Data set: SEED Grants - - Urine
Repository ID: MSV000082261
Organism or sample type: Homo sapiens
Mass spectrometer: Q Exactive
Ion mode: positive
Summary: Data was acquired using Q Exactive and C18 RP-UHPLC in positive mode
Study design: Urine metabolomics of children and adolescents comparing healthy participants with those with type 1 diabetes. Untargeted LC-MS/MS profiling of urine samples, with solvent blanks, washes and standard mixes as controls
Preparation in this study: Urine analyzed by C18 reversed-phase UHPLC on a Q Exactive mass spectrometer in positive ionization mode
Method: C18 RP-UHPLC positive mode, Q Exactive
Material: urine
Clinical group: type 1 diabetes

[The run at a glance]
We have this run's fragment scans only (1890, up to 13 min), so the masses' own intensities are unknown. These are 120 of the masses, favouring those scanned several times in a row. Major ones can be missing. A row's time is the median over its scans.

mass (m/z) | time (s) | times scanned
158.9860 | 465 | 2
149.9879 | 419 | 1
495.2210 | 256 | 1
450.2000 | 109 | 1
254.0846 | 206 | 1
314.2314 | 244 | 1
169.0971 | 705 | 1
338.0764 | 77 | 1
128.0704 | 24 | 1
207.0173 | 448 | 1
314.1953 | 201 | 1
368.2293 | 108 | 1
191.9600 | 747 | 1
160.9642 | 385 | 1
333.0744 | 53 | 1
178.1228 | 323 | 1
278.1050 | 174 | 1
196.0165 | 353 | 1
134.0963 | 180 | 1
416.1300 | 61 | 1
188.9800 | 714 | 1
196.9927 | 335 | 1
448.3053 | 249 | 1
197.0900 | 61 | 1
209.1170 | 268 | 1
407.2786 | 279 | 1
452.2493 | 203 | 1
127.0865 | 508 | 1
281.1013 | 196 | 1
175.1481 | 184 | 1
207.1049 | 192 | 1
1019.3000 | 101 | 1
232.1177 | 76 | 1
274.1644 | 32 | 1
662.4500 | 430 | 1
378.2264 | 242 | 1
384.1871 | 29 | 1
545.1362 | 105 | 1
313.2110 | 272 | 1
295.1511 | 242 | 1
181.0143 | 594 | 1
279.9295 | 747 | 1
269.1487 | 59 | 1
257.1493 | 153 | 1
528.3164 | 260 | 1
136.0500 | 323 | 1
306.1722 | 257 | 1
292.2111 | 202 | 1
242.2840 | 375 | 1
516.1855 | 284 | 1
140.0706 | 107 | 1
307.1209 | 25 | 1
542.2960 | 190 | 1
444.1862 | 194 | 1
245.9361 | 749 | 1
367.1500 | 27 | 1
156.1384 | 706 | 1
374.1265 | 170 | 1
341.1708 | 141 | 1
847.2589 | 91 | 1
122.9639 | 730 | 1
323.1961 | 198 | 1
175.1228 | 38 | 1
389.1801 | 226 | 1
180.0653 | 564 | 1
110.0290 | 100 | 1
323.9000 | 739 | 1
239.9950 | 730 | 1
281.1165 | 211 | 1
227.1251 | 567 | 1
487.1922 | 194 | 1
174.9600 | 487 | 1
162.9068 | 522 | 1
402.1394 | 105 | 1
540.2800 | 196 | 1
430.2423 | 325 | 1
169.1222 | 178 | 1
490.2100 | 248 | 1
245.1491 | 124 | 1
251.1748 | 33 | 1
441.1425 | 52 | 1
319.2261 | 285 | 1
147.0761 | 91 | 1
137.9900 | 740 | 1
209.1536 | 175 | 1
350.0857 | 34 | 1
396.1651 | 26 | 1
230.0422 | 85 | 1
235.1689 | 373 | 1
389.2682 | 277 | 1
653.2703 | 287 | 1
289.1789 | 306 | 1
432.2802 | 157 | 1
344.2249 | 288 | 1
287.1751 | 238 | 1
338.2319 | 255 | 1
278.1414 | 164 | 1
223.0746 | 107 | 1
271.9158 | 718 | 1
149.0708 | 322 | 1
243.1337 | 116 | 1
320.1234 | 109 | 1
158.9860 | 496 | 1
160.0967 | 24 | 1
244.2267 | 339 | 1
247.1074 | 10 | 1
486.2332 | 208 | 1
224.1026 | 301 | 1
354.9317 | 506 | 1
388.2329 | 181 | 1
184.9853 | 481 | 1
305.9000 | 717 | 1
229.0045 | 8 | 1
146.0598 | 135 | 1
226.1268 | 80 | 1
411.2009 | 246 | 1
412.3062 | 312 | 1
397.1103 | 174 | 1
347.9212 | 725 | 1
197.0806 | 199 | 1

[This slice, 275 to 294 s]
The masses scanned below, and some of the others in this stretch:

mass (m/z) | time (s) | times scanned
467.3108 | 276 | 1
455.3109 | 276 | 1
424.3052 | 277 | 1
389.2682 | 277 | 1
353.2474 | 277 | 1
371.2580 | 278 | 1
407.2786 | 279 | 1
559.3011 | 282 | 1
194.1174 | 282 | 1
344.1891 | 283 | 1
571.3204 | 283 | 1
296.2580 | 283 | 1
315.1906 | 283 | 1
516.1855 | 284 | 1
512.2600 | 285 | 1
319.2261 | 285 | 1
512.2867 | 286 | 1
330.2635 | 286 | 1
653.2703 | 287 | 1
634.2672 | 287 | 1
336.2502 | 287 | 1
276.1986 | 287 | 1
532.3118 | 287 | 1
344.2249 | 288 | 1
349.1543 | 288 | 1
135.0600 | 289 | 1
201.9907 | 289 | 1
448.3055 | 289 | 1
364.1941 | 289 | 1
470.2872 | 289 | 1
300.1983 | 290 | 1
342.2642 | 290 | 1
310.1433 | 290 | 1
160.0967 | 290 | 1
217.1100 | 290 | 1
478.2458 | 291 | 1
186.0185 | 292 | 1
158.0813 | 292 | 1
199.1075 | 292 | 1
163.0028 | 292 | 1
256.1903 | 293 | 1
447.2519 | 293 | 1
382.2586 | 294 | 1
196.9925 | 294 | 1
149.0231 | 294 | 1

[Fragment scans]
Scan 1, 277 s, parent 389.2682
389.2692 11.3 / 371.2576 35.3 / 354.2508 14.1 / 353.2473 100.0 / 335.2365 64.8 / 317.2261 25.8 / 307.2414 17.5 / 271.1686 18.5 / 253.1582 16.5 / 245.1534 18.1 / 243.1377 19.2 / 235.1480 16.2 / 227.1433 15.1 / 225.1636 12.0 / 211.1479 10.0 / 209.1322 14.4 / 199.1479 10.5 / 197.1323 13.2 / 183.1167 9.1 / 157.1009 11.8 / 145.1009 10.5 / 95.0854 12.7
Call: Ion formula C24H37O4+; adduct and structure open. (p = 1.00). Likely class: Steroids and steroid derivatives.
Assigned peaks:
- m/z 95.0854 C7H11+
- m/z 145.1009 C11H13+
- m/z 157.1009 C12H13+
- m/z 183.1167 C14H15+
- m/z 197.1323 C15H17+
- m/z 199.1479 C15H19+
- m/z 209.1322 C16H17+
- m/z 211.1479 C16H19+
- m/z 225.1636 C17H21+
- m/z 227.1433 C16H19O+
- m/z 243.1377 C16H19O2+
- m/z 245.1534 C16H21O2+
- m/z 271.1686 C18H23O2+
- m/z 307.2414 C23H31+
- m/z 317.2261 C24H29+
- m/z 335.2365 C24H31O+ (3 H2O lost)
- m/z 353.2473 C24H33O2+ (2 H2O lost)
- m/z 371.2576 C24H35O3+ (H2O lost)
- m/z 389.2692 C24H37O4+ (precursor)

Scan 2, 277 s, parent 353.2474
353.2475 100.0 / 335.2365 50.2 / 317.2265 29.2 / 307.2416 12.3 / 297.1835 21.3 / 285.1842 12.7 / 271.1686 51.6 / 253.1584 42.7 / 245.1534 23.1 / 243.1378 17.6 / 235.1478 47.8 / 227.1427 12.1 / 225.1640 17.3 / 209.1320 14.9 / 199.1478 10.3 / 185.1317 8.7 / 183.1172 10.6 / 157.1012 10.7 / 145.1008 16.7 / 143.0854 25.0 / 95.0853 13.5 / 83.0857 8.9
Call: Ion formula C24H33O2+; adduct and structure open. (p = 0.99).
Assigned peaks:
- m/z 83.0857 C6H11+
- m/z 95.0853 C7H11+
- m/z 143.0854 C11H11+
- m/z 145.1008 C11H13+
- m/z 157.1012 C12H13+
- m/z 183.1172 C14H15+
- m/z 185.1317 C14H17+
- m/z 199.1478 C15H19+
- m/z 209.1320 C16H17+
- m/z 225.1640 C17H21+
- m/z 227.1427 C16H19O+
- m/z 235.1478 C18H19+
- m/z 243.1378 C16H19O2+
- m/z 245.1534 C16H21O2+
- m/z 253.1584 C18H21O+
- m/z 271.1686 C18H23O2+ (C6H10 lost)
- m/z 285.1842 C19H25O2+ (C5H8 lost)
- m/z 297.1835 C20H25O2+ (C4H8 lost)
- m/z 307.2416 C23H31+ (CH2O2 lost)
- m/z 317.2265 C24H29+ (2 H2O lost)
- m/z 335.2365 C24H31O+ (H2O lost)
- m/z 353.2475 C24H33O2+ (precursor)

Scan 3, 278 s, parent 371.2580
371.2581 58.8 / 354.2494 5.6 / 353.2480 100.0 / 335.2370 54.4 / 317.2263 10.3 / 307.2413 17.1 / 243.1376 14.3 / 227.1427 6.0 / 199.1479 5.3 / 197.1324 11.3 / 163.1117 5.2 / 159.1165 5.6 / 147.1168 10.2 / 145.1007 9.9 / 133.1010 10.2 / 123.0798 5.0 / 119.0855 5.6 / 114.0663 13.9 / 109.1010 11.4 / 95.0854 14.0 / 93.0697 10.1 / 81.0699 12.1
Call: Ion formula C24H35O3+; adduct and structure open. (p = 1.00). Likely class: Steroids and steroid derivatives.
Assigned peaks:
- m/z 81.0699 C6H9+
- m/z 93.0697 C7H9+
- m/z 95.0854 C7H11+
- m/z 109.1010 C8H13+
- m/z 119.0855 C9H11+
- m/z 123.0798 C8H11O+
- m/z 133.1010 C10H13+
- m/z 145.1007 C11H13+
- m/z 147.1168 C11H15+
- m/z 159.1165 C12H15+
- m/z 163.1117 C11H15O+
- m/z 197.1324 C15H17+
- m/z 199.1479 C15H19+
- m/z 227.1427 C16H19O+
- m/z 243.1376 C16H19O2+
- m/z 307.2413 C23H31+ (CH2O2 + H2O lost)
- m/z 317.2263 C24H29+ (3 H2O lost)
- m/z 335.2370 C24H31O+ (2 H2O lost)
- m/z 353.2480 C24H33O2+ (H2O lost)
- m/z 371.2581 C24H35O3+ (precursor)

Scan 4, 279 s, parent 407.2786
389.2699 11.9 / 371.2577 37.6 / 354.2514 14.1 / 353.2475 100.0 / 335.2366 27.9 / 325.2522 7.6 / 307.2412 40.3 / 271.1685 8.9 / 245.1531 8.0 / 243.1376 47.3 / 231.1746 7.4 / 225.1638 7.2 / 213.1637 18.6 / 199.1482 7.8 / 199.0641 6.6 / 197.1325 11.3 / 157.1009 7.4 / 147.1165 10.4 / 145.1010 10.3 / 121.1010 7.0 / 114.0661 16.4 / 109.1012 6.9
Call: C24H38O5, seen as [M+H]+. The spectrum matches 3-alpha-7-beta-12-keto, C(CC(=O)O)C(C)C1CCC2C3C(O)CC4CC(O)CCC4(C)C3CC(=O)C12C (MSI level 2).
Assigned peaks:
- m/z 109.1012 C8H13+
- m/z 121.1010 C9H13+
- m/z 145.1010 C11H13+
- m/z 147.1165 C11H15+
- m/z 157.1009 C12H13+
- m/z 197.1325 C15H17+
- m/z 199.1482 C15H19+
- m/z 213.1637 C16H21+
- m/z 231.1746 C16H23O+
- m/z 245.1531 C16H21O2+
- m/z 307.2412 C23H31+
- m/z 325.2522 C23H33O+
- m/z 335.2366 C24H31O+
- m/z 353.2475 C24H33O2+ (3 H2O lost)
- m/z 371.2577 C24H35O3+ (2 H2O lost)
- m/z 389.2699 C24H37O4+ (H2O lost)

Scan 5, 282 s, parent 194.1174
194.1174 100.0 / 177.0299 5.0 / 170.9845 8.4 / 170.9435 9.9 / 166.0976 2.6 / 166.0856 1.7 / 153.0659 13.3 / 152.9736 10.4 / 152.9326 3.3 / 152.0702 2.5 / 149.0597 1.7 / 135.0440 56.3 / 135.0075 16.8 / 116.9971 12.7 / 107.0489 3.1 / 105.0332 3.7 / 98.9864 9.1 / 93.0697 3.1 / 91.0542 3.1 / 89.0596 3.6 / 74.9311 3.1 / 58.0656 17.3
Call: Ion formula C11H16NO2+; adduct and structure open.

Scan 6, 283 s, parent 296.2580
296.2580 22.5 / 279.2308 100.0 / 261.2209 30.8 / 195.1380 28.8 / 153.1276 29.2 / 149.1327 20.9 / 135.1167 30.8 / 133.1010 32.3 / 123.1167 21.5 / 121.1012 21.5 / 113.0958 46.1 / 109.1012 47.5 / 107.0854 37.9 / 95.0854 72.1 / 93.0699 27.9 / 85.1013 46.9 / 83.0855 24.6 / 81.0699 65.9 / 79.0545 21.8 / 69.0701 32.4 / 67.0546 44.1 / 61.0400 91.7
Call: Ion formula C18H34NO2+; adduct and structure open. (p = 0.97).
Assigned peaks:
- m/z 67.0546 C5H7+
- m/z 69.0701 C5H9+
- m/z 79.0545 C6H7+
- m/z 81.0699 C6H9+
- m/z 83.0855 C6H11+
- m/z 85.1013 C6H13+
- m/z 93.0699 C7H9+
- m/z 95.0854 C7H11+
- m/z 107.0854 C8H11+
- m/z 109.1012 C8H13+
- m/z 113.0958 C7H13O+
- m/z 121.1012 C9H13+
- m/z 123.1167 C9H15+
- m/z 133.1010 C10H13+
- m/z 135.1167 C10H15+
- m/z 149.1327 C11H17+
- m/z 153.1276 C10H17O+
- m/z 195.1380 C12H19O2+
- m/z 261.2209 C18H29O+ (H2O + NH3 lost)
- m/z 279.2308 C18H31O2+ (NH3 lost)
- m/z 296.2580 C18H34NO2+ (precursor)

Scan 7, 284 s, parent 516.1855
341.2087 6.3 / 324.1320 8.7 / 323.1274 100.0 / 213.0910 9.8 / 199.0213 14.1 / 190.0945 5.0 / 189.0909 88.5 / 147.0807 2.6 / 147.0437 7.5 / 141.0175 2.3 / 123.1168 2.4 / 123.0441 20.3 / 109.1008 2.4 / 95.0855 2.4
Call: Likely formula C26H26O10 ([M+NH4]+, ion C26H30NO10+). (p = 0.99). Likely class: Isoflavonoids.
Assigned peaks:
- m/z 123.0441 C7H7O2+
- m/z 147.0437 C9H7O2+
- m/z 189.0909 C12H13O2+
- m/z 213.0910 C14H13O2+
- m/z 323.1274 C20H19O4+

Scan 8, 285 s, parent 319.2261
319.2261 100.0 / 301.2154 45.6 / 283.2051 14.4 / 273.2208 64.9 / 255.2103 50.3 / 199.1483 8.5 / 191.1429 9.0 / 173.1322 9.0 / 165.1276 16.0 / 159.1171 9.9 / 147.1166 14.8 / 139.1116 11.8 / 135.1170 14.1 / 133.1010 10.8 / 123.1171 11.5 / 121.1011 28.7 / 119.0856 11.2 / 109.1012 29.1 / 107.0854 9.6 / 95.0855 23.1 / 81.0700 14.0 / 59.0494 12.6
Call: Ion formula C20H31O3+; adduct and structure open. (p = 1.00). Likely class: Prenol lipids.
Assigned peaks:
- m/z 59.0494 C3H7O+
- m/z 81.0700 C6H9+
- m/z 95.0855 C7H11+
- m/z 107.0854 C8H11+
- m/z 109.1012 C8H13+
- m/z 119.0856 C9H11+
- m/z 121.1011 C9H13+
- m/z 123.1171 C9H15+
- m/z 133.1010 C10H13+
- m/z 135.1170 C10H15+
- m/z 139.1116 C9H15O+
- m/z 147.1166 C11H15+
- m/z 159.1171 C12H15+
- m/z 165.1276 C11H17O+
- m/z 173.1322 C13H17+
- m/z 191.1429 C13H19O+
- m/z 199.1483 C15H19+
- m/z 255.2103 C19H27+ (CH2O2 + H2O lost)
- m/z 273.2208 C19H29O+ (CH2O2 lost)
- m/z 283.2051 C20H27O+ (2 H2O lost)
- m/z 301.2154 C20H29O2+ (H2O lost)
- m/z 319.2261 C20H31O3+ (precursor)

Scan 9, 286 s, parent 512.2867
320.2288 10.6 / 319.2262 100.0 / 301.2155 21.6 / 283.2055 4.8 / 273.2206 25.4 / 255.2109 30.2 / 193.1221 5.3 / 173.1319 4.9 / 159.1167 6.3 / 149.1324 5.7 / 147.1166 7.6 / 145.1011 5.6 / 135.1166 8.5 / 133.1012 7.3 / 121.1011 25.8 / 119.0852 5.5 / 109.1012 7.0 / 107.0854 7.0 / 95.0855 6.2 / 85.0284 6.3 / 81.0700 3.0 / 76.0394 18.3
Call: Likely formula C26H38O9 ([M+NH4]+, ion C26H42NO9+). (p = 0.88).
Assigned peaks:
- m/z 85.0284 C4H5O2+
- m/z 95.0855 C7H11+
- m/z 107.0854 C8H11+
- m/z 109.1012 C8H13+
- m/z 119.0852 C9H11+
- m/z 121.1011 C9H13+
- m/z 133.1012 C10H13+
- m/z 135.1166 C10H15+
- m/z 145.1011 C11H13+
- m/z 147.1166 C11H15+
- m/z 149.1324 C11H17+
- m/z 159.1167 C12H15+
- m/z 173.1319 C13H17+
- m/z 193.1221 C12H17O2+
- m/z 255.2109 C19H27+
- m/z 273.2206 C19H29O+
- m/z 283.2055 C20H27O+
- m/z 301.2155 C20H29O2+
- m/z 319.2262 C20H31O3+

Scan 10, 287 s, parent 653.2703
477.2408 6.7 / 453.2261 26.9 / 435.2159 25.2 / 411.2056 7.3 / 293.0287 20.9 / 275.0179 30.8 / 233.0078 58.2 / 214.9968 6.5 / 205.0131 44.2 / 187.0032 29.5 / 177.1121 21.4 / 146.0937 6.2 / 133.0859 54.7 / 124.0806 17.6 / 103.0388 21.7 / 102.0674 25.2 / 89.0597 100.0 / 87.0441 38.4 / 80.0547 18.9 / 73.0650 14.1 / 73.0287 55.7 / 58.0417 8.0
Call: Ranked ion formulas (unconfirmed): C37H42NaO9+ 0.10. Fragments with one fitting formula: 133.0859 C6H13O3+, 103.0388 C4H7O3+, 89.0597 C4H9O2+, 87.0441 C4H7O2+, 73.0650 C4H9O+, 73.0287 C3H5O2+. Commonly read as 133.0859 (polyethylene glycol unit), 89.0597 (polyethylene glycol unit), though other structures fit.

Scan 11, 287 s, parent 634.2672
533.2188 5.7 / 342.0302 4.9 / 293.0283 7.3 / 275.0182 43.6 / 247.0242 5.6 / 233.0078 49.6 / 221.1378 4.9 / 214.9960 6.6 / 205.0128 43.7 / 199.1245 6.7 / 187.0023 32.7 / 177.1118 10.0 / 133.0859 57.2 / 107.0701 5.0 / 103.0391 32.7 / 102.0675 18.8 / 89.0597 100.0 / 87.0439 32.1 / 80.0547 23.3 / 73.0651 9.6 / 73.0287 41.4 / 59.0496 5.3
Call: Ranked ion formulas (unconfirmed): C32H44NO10S+ 0.55. Assuming C32H44NO10S+: peaks explained: 293.0283 C13H9O8+, 275.0182 C13H7O7+, 247.0242 C12H7O6+, 221.1378 C10H21O5+, 177.1118 C8H17O4+, 133.0859 C6H13O3+, 107.0701 C4H11O3+, 103.0391 C4H7O3+, 89.0597 C4H9O2+, 87.0439 C4H7O2+, 73.0651 C4H9O+, 73.0287 C3H5O2+, 59.0496 C3H7O+.

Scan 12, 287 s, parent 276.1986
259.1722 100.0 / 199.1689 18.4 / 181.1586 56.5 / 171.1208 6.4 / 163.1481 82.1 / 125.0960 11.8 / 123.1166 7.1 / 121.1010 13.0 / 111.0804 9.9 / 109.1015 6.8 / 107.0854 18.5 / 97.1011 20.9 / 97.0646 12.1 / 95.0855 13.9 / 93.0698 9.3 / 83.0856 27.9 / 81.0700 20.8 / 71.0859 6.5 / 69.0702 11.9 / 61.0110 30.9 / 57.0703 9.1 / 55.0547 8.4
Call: Ranked ion formulas (unconfirmed): C14H30NO2S+ 0.89. Top candidate: [M+H]+ of C14H29NO2S. Assuming C14H30NO2S+: fragment formulas: 259.1722 C14H27O2S+, 199.1689 C12H23O2+, 181.1586 C12H21O+, 171.1208 C10H19S+, 163.1481 C12H19+, 125.0960 C8H13O+, 123.1166 C9H15+, 121.1010 C9H13+, 111.0804 C7H11O+, 109.1015 C8H13+, 107.0854 C8H11+, 97.1011 C7H13+, 97.0646 C6H9O+, 95.0855 C7H11+, 93.0698 C7H9+, 83.0856 C6H11+, 81.0700 C6H9+, 71.0859 C5H11+, 69.0702 C5H9+, 61.0110 C2H5S+, 57.0703 C4H9+, 55.0547 C4H7+. Losses from the precursor: NH3 to 259.1722.

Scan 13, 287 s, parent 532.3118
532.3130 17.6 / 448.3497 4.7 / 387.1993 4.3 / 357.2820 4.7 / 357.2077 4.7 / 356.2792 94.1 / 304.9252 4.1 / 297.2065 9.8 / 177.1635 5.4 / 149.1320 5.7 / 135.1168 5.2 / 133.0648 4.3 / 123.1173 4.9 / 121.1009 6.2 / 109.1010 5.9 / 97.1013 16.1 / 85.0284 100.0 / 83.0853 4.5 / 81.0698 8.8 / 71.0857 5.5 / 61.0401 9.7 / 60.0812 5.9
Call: Tentative composition C26H46NO10+. (p = 0.74).
Assigned peaks:
- m/z 60.0812 C3H10N+
- m/z 71.0857 C5H11+
- m/z 81.0698 C6H9+
- m/z 83.0853 C6H11+
- m/z 85.0284 C4H5O2+
- m/z 97.1013 C7H13+
- m/z 109.1010 C8H13+
- m/z 121.1009 C9H13+
- m/z 123.1173 C9H15+
- m/z 133.0648 C9H9O+
- m/z 135.1168 C10H15+
- m/z 149.1320 C11H17+
- m/z 177.1635 C13H21+
- m/z 297.2065 C17H29O4+
- m/z 356.2792 C20H38NO4+
- m/z 387.1993 C19H31O8+
- m/z 532.3130 C26H46NO10+ (precursor)

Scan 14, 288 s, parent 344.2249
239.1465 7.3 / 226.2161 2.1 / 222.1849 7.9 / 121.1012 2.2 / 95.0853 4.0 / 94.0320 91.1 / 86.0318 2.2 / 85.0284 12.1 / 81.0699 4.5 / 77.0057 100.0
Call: Ion formula C18H34NO3S+; adduct and structure open. (p = 0.93).
Assigned peaks:
- m/z 77.0057 C2H5OS+
- m/z 81.0699 C6H9+
- m/z 85.0284 C4H5O2+
- m/z 94.0320 C2H8NOS+
- m/z 95.0853 C7H11+
- m/z 222.1849 C14H24NO+
- m/z 239.1465 C14H23OS+

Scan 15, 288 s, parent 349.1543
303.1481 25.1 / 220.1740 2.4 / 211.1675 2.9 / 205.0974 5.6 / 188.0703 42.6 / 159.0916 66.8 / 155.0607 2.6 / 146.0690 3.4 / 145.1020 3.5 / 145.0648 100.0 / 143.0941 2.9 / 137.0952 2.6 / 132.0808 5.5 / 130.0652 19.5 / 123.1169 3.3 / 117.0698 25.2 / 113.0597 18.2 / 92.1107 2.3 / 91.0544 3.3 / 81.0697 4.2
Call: Likely formula C21H20N2O3 ([M+H]+, ion C21H21N2O3+). (p = 0.88). Likely class: Carboxylic acids and derivatives.
Possible structures for C21H20N2O3 [M+H]+ (probability):
- 21% O=C(O)C(Cc1c[nH]c2ccccc12)NC(=O)C1CC1c1ccccc1
- 79% not listed
Assigned peaks:
- m/z 81.0697 C6H9+
- m/z 113.0597 C6H9O2+
- m/z 117.0698 C9H9+
- m/z 130.0652 C9H8N+
- m/z 132.0808 C9H10N+
- m/z 145.0648 C10H9O+
- m/z 159.0916 C10H11N2+
- m/z 188.0703 C11H10NO2+
- m/z 205.0974 C11H13N2O2+
- m/z 303.1481 C20H19N2O+ (CH2O2 lost)

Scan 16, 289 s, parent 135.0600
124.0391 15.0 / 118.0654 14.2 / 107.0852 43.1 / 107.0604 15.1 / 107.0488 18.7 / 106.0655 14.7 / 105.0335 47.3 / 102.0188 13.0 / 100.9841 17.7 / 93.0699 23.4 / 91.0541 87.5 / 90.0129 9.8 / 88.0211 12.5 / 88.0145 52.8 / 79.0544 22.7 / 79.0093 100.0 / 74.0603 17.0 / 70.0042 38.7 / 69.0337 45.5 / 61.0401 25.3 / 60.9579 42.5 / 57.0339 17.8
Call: Fragments with one fitting formula: 74.0603 C3H8NO+, 57.0339 C3H5O+.

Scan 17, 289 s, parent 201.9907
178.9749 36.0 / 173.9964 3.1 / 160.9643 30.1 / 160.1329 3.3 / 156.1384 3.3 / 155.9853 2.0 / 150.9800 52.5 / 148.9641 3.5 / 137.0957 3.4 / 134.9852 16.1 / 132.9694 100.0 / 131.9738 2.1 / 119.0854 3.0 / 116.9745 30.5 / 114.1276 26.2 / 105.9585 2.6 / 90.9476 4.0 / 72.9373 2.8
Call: Likely inorganic or metal-containing ion. (p = 0.80)

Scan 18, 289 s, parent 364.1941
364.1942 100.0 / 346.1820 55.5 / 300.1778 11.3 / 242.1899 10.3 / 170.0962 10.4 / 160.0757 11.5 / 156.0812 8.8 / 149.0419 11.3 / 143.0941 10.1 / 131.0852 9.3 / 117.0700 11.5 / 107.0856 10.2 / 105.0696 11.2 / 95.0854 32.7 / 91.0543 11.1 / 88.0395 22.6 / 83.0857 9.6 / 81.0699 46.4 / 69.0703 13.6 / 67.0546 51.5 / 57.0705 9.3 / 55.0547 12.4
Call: Tentative composition C20H30NO3S+. (p = 0.87).
Assigned peaks:
- m/z 55.0547 C4H7+
- m/z 57.0705 C4H9+
- m/z 67.0546 C5H7+
- m/z 69.0703 C5H9+
- m/z 81.0699 C6H9+
- m/z 83.0857 C6H11+
- m/z 88.0395 C3H6NO2+
- m/z 91.0543 C7H7+
- m/z 95.0854 C7H11+
- m/z 105.0696 C8H9+
- m/z 107.0856 C8H11+
- m/z 117.0700 C9H9+
- m/z 131.0852 C10H11+
- m/z 149.0419 C9H9S+
- m/z 156.0812 C11H10N+
- m/z 160.0757 C10H10NO+
- m/z 170.0962 C12H12N+
- m/z 242.1899 C17H24N+
- m/z 300.1778 C19H26NS+ (CH2O2 + H2O lost)
- m/z 346.1820 C20H28NO2S+ (H2O lost)
- m/z 364.1942 C20H30NO3S+ (precursor)

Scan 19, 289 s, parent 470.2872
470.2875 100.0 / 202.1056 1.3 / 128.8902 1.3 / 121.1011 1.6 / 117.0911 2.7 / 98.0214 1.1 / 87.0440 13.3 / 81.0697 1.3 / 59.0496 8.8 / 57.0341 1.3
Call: Likely formula C26H41NO5 ([M+Na]+, ion C26H41NNaO5+). (p = 0.89). Likely class: Steroids and steroid derivatives. This ion alone may not settle the call.
Assigned peaks:
- m/z 57.0341 C3H5O+
- m/z 59.0496 C3H7O+
- m/z 81.0697 C6H9+
- m/z 87.0440 C4H7O2+
- m/z 98.0214 C2H5NNaO2+
- m/z 117.0911 C6H13O2+
- m/z 121.1011 C9H13+
- m/z 202.1056 C7H17NNaO4+
- m/z 470.2875 C26H41NNaO5+ (precursor)

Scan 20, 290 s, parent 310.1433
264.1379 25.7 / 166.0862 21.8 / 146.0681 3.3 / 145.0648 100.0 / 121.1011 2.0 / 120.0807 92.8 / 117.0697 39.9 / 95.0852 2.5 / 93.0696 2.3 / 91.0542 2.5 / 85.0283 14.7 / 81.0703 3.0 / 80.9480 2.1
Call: Likely formula C19H19NO3 ([M+H]+, ion C19H20NO3+). (p = 0.87). Likely class: Carboxylic acids and derivatives.
Assigned peaks:
- m/z 85.0283 C4H5O2+
- m/z 117.0697 C9H9+
- m/z 120.0807 C8H10N+
- m/z 145.0648 C10H9O+
- m/z 166.0862 C9H12NO2+
- m/z 264.1379 C18H18NO+ (CH2O2 lost)

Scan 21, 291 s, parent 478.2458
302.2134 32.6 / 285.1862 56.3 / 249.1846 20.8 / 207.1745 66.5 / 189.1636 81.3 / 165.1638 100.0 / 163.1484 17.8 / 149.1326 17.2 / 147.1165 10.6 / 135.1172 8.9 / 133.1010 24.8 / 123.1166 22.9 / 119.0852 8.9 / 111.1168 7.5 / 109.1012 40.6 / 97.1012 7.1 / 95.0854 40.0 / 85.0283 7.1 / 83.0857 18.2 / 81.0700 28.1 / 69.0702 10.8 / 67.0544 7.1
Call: Tentative composition C25H36NO8+. This ion alone may not settle the call. (p = 0.56).
Assigned peaks:
- m/z 67.0544 C5H7+
- m/z 69.0702 C5H9+
- m/z 81.0700 C6H9+
- m/z 83.0857 C6H11+
- m/z 85.0283 C4H5O2+
- m/z 95.0854 C7H11+
- m/z 97.1012 C7H13+
- m/z 109.1012 C8H13+
- m/z 111.1168 C8H15+
- m/z 119.0852 C9H11+
- m/z 123.1166 C9H15+
- m/z 133.1010 C10H13+
- m/z 135.1172 C10H15+
- m/z 147.1165 C11H15+
- m/z 149.1326 C11H17+
- m/z 163.1484 C12H19+
- m/z 165.1638 C12H21+
- m/z 189.1636 C14H21+
- m/z 207.1745 C14H23O+
- m/z 249.1846 C16H25O2+
- m/z 285.1862 C19H25O2+

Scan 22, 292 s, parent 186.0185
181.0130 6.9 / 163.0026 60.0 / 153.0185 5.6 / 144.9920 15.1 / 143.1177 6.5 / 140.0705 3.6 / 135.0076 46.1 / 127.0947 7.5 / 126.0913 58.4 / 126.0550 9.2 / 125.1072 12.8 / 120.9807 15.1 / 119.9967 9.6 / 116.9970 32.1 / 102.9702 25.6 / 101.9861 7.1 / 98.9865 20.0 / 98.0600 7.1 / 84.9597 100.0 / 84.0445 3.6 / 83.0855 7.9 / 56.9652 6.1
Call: Not annotated.

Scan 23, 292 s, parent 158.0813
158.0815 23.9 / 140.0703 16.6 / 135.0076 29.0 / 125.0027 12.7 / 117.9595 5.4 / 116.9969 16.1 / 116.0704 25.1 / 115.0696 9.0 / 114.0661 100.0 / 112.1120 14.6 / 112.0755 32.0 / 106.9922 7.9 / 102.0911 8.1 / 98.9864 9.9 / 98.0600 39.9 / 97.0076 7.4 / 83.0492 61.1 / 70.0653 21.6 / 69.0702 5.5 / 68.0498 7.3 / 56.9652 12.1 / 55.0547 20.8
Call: Likely formula C7H11NO3 ([M+H]+, ion C7H12NO3+).

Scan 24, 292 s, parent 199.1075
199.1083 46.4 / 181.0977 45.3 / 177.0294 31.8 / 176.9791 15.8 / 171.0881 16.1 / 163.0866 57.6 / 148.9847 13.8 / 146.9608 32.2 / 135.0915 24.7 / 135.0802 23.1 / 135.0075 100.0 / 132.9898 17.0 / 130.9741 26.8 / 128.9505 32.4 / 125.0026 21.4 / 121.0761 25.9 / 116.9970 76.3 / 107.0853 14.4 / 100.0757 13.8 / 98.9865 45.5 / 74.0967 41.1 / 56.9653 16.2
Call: Ion formula C9H15N2O3+; adduct and structure open. This ion alone may not settle the call. Some main peaks are unassigned, so the spectrum may be mixed.

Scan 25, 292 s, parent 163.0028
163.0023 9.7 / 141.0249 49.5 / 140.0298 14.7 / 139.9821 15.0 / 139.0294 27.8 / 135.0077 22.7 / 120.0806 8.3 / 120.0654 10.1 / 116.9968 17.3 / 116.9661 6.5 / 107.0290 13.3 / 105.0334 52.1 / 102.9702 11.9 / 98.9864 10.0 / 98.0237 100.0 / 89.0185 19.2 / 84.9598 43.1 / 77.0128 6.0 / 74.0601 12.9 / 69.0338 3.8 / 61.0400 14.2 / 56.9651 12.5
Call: Losses from the precursor: CO to 135.0077, CH2O2 to 116.9968. Fragments with one fitting formula: 98.0237 C4H4NO2+.

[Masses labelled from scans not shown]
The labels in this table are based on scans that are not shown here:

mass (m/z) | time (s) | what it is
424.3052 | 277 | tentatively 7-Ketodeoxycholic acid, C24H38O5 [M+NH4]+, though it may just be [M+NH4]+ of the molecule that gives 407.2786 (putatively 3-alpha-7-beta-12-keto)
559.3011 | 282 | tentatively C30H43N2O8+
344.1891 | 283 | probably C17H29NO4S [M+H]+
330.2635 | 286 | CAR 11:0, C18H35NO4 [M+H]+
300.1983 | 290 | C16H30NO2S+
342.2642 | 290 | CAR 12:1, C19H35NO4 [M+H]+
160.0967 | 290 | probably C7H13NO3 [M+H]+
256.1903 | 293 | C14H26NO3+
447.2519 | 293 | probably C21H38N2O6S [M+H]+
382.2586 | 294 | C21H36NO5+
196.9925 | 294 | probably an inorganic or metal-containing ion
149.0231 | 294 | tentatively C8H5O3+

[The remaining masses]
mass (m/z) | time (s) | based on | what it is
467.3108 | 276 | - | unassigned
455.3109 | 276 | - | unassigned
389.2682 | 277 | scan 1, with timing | probably [M+H-H2O]+ of the molecule that gives 407.2786 (putatively 3-alpha-7-beta-12-keto)
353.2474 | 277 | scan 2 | C24H33O2+
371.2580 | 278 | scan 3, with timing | probably [M+H-2H2O]+ of the molecule that gives 407.2786 (putatively 3-alpha-7-beta-12-keto)
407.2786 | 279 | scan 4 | putatively 3-alpha-7-beta-12-keto, C24H38O5 [M+H]+
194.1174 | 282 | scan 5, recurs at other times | probably C11H16NO2+ (perhaps background, or a peak's tail)
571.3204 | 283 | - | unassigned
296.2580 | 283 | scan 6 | C18H34NO2+
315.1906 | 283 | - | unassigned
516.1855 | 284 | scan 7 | probably C26H26O10 [M+NH4]+
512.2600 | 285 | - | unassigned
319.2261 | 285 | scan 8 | C20H31O3+
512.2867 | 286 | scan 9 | probably C26H38O9 [M+NH4]+
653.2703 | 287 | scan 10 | unassigned
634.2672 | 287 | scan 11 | unassigned
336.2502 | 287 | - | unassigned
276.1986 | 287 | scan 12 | unassigned
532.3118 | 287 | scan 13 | tentatively C26H46NO10+
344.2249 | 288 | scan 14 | C18H34NO3S+
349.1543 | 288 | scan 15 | probably C21H20N2O3 [M+H]+
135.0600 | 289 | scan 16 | unassigned
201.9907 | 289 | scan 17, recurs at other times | probably an inorganic or metal-containing ion (perhaps background, or a peak's tail)
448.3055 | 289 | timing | probably [M+H]+ of the molecule that gives 470.2872 (C26H41NO5)
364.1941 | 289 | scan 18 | tentatively C20H30NO3S+
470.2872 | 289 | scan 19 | probably C26H41NO5 [M+Na]+
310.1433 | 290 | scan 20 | probably C19H19NO3 [M+H]+
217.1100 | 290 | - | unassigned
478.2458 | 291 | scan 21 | tentatively C25H36NO8+
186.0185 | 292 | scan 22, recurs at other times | unassigned (perhaps background, or a peak's tail)
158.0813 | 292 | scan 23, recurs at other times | probably C7H11NO3 [M+H]+ (perhaps background, or a peak's tail)
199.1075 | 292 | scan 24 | probably C9H15N2O3+ (the spectrum may be mixed)
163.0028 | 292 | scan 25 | unassigned

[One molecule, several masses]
- At 279 s, 3 masses probably come from one molecule, putatively 3-alpha-7-beta-12-keto (C24H38O5): 407.2786 [M+H]+, 389.2682 [M+H-H2O]+ and 371.2580 [M+H-2H2O]+.
- At 289 s, 2 masses probably come from one molecule, C26H41NO5: 470.2872 [M+Na]+ and 448.3055 [M+H]+.